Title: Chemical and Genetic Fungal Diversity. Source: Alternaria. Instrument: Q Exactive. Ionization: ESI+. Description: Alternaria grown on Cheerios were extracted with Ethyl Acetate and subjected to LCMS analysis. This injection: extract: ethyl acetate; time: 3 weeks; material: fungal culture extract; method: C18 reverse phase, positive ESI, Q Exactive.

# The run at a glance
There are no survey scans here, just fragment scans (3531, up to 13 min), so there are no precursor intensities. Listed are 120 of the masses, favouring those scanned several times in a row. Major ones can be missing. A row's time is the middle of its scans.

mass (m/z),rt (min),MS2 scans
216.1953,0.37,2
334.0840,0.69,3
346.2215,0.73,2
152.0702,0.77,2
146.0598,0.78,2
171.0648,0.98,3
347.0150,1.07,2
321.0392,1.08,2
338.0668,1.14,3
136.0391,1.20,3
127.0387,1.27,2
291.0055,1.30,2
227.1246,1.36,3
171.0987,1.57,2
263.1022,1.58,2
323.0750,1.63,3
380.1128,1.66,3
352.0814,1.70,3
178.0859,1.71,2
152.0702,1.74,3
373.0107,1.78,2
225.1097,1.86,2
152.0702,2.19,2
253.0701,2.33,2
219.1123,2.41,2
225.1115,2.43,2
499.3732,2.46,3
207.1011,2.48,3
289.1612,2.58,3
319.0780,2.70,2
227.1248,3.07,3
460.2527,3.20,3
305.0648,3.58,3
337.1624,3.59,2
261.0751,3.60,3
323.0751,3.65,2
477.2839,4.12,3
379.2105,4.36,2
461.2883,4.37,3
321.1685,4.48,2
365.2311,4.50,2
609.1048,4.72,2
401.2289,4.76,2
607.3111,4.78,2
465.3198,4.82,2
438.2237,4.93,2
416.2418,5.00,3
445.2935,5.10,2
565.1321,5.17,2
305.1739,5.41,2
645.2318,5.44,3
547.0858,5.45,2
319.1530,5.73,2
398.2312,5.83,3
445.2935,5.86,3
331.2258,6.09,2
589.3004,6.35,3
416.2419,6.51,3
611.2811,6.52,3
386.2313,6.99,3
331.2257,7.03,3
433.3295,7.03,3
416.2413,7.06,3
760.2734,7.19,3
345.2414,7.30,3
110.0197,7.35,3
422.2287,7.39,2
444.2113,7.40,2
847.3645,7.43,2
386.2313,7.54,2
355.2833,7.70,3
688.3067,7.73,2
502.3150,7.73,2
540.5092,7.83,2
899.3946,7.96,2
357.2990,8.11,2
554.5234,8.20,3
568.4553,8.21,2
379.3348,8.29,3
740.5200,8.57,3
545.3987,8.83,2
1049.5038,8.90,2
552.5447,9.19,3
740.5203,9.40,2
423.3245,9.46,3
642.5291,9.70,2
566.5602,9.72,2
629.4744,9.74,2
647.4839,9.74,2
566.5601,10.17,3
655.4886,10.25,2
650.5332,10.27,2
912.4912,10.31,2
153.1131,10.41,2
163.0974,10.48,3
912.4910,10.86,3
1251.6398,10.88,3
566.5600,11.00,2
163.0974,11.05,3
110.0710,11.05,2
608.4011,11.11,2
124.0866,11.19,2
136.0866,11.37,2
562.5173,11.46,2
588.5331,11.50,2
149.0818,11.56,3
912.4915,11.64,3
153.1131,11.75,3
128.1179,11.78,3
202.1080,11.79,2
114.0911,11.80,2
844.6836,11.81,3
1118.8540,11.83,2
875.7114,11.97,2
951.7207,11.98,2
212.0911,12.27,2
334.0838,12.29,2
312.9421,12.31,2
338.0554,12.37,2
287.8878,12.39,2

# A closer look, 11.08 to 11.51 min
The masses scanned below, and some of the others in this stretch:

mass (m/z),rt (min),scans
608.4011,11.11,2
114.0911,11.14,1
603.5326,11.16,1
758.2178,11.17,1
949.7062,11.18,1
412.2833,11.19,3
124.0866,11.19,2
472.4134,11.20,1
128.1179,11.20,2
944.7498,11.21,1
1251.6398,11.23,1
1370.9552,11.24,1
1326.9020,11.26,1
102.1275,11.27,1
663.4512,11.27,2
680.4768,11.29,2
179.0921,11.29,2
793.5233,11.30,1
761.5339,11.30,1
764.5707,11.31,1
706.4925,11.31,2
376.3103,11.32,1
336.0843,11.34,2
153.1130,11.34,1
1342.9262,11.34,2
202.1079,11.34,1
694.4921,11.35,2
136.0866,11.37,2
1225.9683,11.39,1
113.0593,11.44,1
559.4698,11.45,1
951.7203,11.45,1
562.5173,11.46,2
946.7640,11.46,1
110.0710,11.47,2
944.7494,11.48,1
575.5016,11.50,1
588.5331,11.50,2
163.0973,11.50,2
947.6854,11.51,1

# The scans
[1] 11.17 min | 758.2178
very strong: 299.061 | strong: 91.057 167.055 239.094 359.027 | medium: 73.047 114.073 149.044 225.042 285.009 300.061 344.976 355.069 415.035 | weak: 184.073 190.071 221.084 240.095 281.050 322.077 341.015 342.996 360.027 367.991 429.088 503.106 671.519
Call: Reads as siloxane background ion. Confidence 0.95.

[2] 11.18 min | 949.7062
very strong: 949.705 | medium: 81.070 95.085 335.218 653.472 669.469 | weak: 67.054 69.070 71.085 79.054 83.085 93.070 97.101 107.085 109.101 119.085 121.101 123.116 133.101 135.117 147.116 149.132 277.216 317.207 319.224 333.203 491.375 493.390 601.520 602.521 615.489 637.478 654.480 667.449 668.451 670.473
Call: Small ions: 149.132 C11H17+, 147.116 C11H15+, 135.117 C10H15+, 133.101 C10H13+, 123.116 C9H15+, 121.101 C9H13+, 119.085 C9H11+, 109.101 C8H13+, 107.085 C8H11+, 97.101 C7H13+, 95.085 C7H11+, 93.070 C7H9+, 83.085 C6H11+, 81.070 C6H9+, 79.054 C6H7+, 71.085 C5H11+, 69.070 C5H9+, 67.054 C5H7+.

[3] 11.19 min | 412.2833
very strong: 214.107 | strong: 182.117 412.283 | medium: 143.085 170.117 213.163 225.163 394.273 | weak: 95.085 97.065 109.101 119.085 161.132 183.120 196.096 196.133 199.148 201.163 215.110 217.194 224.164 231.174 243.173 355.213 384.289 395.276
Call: Composition C26H38NO3+; not identified further. Confidence 0.99. Likely class: Prenol lipids.
Assigned peaks: 95.085: C7H11+ | 97.065: C6H9O+ | 109.101: C8H13+ | 119.085: C9H11+ | 143.085: C11H11+ | 170.117: C9H16NO2+ | 182.117: C10H16NO2+ | 196.096: C10H14NO3+ | 196.133: C11H18NO2+ | 201.163: C15H21+ | 213.163: C16H21+ (C10H17NO3 lost) | 217.194: C16H25+ (C10H13NO3 lost) | 224.164: C13H22NO2+ (C13H16O lost) | 225.163: C17H21+ (C9H17NO3 lost) | 231.174: C16H23O+ (C10H15NO2 lost) | 384.289: C25H38NO2+ (CO lost) | 394.273: C26H36NO2+ (H2O lost) | 412.283: C26H38NO3+ (precursor)

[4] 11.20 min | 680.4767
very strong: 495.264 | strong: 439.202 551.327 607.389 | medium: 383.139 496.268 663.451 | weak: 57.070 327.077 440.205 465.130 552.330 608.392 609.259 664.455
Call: [M+NH4]+ of C42H63O4P, probably Tris(2,4-di-tert-butylphenyl)phosphate, CC(C)(C)c1ccc(OP(=O)(Oc2ccc(C(C)(C)C)cc2C(C)(C)C)Oc2ccc(C(C)(C)C)cc2C(C)(C)C)c(C(C)(C)C)c1. Confidence 0.86. Likely class: Organic phosphoric acids and derivatives.
Candidates for C42H63O4P [M+NH4]+, with the chance of each: Tris(2,4-di-tert-butylphenyl)phosphate, CC(C)(C)c1ccc(OP(=O)(Oc2ccc(C(C)(C)C)cc2C(C)(C)C)Oc2ccc(C(C)(C)C)cc2C(C)(C)C)c(C(C)(C)C)c1: 86% | something else: 14%
Assigned peaks: 57.070: C4H9+ | 327.077: C18H16O4P+ | 383.139: C22H24O4P+ | 439.202: C26H32O4P+ | 495.264: C30H40O4P+ (C12H27N lost) | 551.327: C34H48O4P+ (C8H19N lost) | 607.389: C38H56O4P+ (C4H11N lost) | 663.451: C42H64O4P+ (NH3 lost)

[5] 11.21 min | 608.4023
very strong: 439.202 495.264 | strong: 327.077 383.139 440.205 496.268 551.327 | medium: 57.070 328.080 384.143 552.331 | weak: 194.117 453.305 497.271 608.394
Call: Ion formula probably C31H54N5O7+. A better scan would help confirm this.

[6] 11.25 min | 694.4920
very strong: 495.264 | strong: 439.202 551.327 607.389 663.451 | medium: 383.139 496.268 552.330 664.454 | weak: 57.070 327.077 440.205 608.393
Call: Losses from the precursor: CH5N to 663.451. Small ions: 57.070 C4H9+.

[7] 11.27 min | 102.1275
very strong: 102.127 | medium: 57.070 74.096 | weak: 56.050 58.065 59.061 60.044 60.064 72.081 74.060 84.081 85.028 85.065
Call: [M+H]+ of C6H15N; best candidate, uncertain: Triethylamine, CCN(CC)CC. Confidence 0.61. Likely class: Organonitrogen compounds.
Candidates for C6H15N [M+H]+, with the chance of each: Triethylamine, CCN(CC)CC: 61% | N,N-dimethylbutylamine, CCCCN(C)C: 4% | hexylamine, CCCCCCN: 3% | something else: 32%
Assigned peaks: 57.070: C4H9+ (C2H7N lost) | 58.065: C3H8N+ (C3H8 lost) | 72.081: C4H10N+ (C2H6 lost) | 74.096: C4H12N+ (C2H4 lost) | 102.127: C6H16N+ (precursor)

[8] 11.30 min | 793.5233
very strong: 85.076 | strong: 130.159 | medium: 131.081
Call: Small ions: 131.081 C5H11N2O2+, 130.159 C8H20N+, 85.076 C4H9N2+.

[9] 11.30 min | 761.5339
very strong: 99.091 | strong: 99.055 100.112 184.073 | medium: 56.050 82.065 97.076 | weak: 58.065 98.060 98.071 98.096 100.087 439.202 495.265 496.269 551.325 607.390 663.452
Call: Small ions: 100.112 C6H14N+, 99.091 C5H11N2+, 99.055 C4H7N2O+, 98.071 C4H8N3+, 97.076 C5H9N2+, 82.065 C5H8N+, 58.065 C3H8N+, 56.050 C3H6N+.

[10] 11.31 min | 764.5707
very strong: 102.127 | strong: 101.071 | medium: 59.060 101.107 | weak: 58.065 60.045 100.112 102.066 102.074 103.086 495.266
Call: Small ions: 102.127 C6H16N+, 101.107 C5H13N2+, 101.071 C4H9N2O+, 100.112 C6H14N+, 59.060 C2H7N2+, 58.065 C3H8N+.

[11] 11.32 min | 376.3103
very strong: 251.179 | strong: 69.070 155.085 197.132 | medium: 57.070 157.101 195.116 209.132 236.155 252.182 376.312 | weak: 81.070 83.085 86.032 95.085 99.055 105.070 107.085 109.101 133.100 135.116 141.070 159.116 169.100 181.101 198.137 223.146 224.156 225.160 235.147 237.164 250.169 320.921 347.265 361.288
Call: Small ions: 169.100 C13H13+, 155.085 C12H11+, 141.070 C11H9+, 105.070 C8H9+, 83.085 C6H11+, 81.070 C6H9+, 69.070 C5H9+, 57.070 C4H9+.

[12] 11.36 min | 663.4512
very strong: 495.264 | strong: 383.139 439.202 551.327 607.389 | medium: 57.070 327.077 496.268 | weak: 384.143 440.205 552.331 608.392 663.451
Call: Comes out with scan 4, and the two masses fit one molecule, C42H63O4P, as [M+NH4]+ there and [M+H]+ here. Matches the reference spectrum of Tris(2,4-di-tert-butylphenyl)phosphate. Formula C42H63O4P, ion [M+H]+, structure CC(C)(C)c1ccc(OP(=O)(Oc2ccc(C(C)(C)C)cc2C(C)(C)C)Oc2ccc(C(C)(C)C)cc2C(C)(C)C)c(C(C)(C)C)c1.
Assigned peaks: 327.077: C18H16O4P+ | 383.139: C22H24O4P+ | 439.202: C26H32O4P+ | 495.264: C30H40O4P+ (C12H24 lost) | 551.327: C34H48O4P+ (C8H16 lost) | 607.389: C38H56O4P+ (C4H8 lost) | 663.451: C42H64O4P+ (precursor)

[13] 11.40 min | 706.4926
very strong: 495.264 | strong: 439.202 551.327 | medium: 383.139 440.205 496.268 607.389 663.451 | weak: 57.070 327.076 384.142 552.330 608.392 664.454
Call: Small ions: 57.070 C4H9+. Candidate ion formulas, none certain: C46H64N3O3+ 0.33.

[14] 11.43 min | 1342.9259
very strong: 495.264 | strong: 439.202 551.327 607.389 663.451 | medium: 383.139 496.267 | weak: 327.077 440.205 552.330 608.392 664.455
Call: [2M+NH4]+ of C42H63O4P, probably Tris(2,4-di-tert-butylphenyl)phosphate, CC(C)(C)c1ccc(OP(=O)(Oc2ccc(C(C)(C)C)cc2C(C)(C)C)Oc2ccc(C(C)(C)C)cc2C(C)(C)C)c(C(C)(C)C)c1. Confidence 0.75. Likely class: Organic phosphoric acids and derivatives. Another ion of the same compound would help confirm this.
Assigned peaks: 383.139: C22H24O4P+ | 439.202: C26H32O4P+ | 495.264: C30H40O4P+

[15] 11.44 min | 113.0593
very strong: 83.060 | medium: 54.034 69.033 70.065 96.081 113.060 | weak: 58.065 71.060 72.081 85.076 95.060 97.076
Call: Small ions: 83.060 C4H7N2+, 71.060 C3H7N2+, 69.033 C4H5O+, 54.034 C3H4N+.

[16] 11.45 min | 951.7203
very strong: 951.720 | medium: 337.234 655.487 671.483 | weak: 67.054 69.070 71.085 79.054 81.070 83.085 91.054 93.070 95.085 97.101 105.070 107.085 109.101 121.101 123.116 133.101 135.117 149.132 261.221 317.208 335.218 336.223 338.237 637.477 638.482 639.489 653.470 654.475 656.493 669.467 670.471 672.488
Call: Ion formula probably C57H100NaO9+.
Assigned peaks: 67.054: C5H7+ | 69.070: C5H9+ | 71.085: C5H11+ | 79.054: C6H7+ | 81.070: C6H9+ | 83.085: C6H11+ | 91.054: C7H7+ | 93.070: C7H9+ | 95.085: C7H11+ | 97.101: C7H13+ | 105.070: C8H9+ | 107.085: C8H11+ | 109.101: C8H13+ | 121.101: C9H13+ | 123.116: C9H15+ | 133.101: C10H13+ | 135.117: C10H15+ | 149.132: C11H17+ | 261.221: C18H29O+ | 317.208: C18H30NaO3+ | 335.218: C18H32NaO4+ | 337.234: C18H34NaO4+ | 637.477: C39H66NaO5+ | 655.487: C39H68NaO6+ | 669.467: C39H66NaO7+ | 671.483: C39H68NaO7+ | 951.720: C57H100NaO9+ (precursor)

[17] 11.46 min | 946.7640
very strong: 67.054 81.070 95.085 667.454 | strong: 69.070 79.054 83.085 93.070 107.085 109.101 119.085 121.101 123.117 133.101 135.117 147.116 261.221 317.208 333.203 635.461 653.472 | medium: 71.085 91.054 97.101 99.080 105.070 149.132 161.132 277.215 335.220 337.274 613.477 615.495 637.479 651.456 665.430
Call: Ion formula probably C57H104NO9+.
Assigned peaks: 67.054: C5H7+ | 69.070: C5H9+ | 71.085: C5H11+ | 79.054: C6H7+ | 81.070: C6H9+ | 83.085: C6H11+ | 91.054: C7H7+ | 93.070: C7H9+ | 95.085: C7H11+ | 97.101: C7H13+ | 99.080: C6H11O+ | 105.070: C8H9+ | 107.085: C8H11+ | 109.101: C8H13+ | 119.085: C9H11+ | 121.101: C9H13+ | 123.117: C9H15+ | 133.101: C10H13+ | 135.117: C10H15+ | 147.116: C11H15+ | 149.132: C11H17+ | 161.132: C12H17+ | 261.221: C18H29O+ | 277.215: C18H29O2+ | 335.220: C20H31O4+ | 337.274: C21H37O3+ | 615.495: C39H67O5+

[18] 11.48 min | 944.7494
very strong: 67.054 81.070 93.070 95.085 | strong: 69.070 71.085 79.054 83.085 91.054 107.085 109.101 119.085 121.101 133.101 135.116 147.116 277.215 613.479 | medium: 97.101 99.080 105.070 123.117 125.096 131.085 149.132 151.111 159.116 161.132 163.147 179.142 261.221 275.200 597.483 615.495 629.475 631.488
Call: Small ions: 163.147 C12H19+, 161.132 C12H17+, 159.116 C12H15+, 151.111 C10H15O+, 149.132 C11H17+, 147.116 C11H15+, 135.116 C10H15+, 133.101 C10H13+, 131.085 C10H11+, 125.096 C8H13O+, 123.117 C9H15+, 121.101 C9H13+, 119.085 C9H11+, 109.101 C8H13+, 107.085 C8H11+, 105.070 C8H9+, 99.080 C6H11O+, 97.101 C7H13+, 95.085 C7H11+, 93.070 C7H9+, 91.054 C7H7+, 83.085 C6H11+, 81.070 C6H9+, 79.054 C6H7+, 71.085 C5H11+, 69.070 C5H9+, 67.054 C5H7+.

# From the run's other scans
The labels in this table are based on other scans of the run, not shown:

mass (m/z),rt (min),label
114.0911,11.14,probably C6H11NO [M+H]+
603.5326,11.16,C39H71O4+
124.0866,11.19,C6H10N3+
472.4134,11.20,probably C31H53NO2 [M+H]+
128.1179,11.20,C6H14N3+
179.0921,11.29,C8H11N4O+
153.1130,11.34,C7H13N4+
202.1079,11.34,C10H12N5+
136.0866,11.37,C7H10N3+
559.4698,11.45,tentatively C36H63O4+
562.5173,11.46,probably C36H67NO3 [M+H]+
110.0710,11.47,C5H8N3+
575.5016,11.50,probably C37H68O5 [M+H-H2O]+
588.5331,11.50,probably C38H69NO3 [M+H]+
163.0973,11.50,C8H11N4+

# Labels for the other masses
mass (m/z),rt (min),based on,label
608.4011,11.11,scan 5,tentatively C31H54N5O7+
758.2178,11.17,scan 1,probably a siloxane background ion
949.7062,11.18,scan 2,unknown
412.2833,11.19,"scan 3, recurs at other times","C26H38NO3+ (perhaps background, or a peak's tail)"
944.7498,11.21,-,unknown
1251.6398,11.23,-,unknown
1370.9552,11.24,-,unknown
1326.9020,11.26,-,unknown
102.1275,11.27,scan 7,"tentatively Triethylamine, C6H15N [M+H]+, usually a lab contaminant"
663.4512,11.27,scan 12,"putatively Tris(2,4-di-tert-butylphenyl)phosphate, C42H63O4P [M+H]+, usually a lab contaminant"
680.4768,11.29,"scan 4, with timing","probably [M+NH4]+ of the molecule that gives 663.4512 (putatively Tris(2,4-di-tert-butylphenyl)phosphate), usually a lab contaminant"
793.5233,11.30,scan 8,unknown
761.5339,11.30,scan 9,unknown
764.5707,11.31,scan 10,unknown
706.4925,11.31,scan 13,unknown
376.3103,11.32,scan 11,unknown
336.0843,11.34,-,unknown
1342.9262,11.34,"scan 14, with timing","probably [2M+NH4]+ of the molecule that gives 663.4512 (putatively Tris(2,4-di-tert-butylphenyl)phosphate), usually a lab contaminant"
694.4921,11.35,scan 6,unknown
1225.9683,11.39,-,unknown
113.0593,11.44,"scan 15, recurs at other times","unknown (perhaps background, or a peak's tail)"
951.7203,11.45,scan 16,tentatively C57H100NaO9+
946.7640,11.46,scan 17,tentatively C57H104NO9+
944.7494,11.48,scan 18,unknown
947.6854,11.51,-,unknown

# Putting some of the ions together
- At 11.27 min, 3 masses probably come from one molecule, putatively Tris(2,4-di-tert-butylphenyl)phosphate (C42H63O4P), usually a lab contaminant: 663.4512 [M+H]+, 680.4768 [M+NH4]+ and 1342.9262 [2M+NH4]+.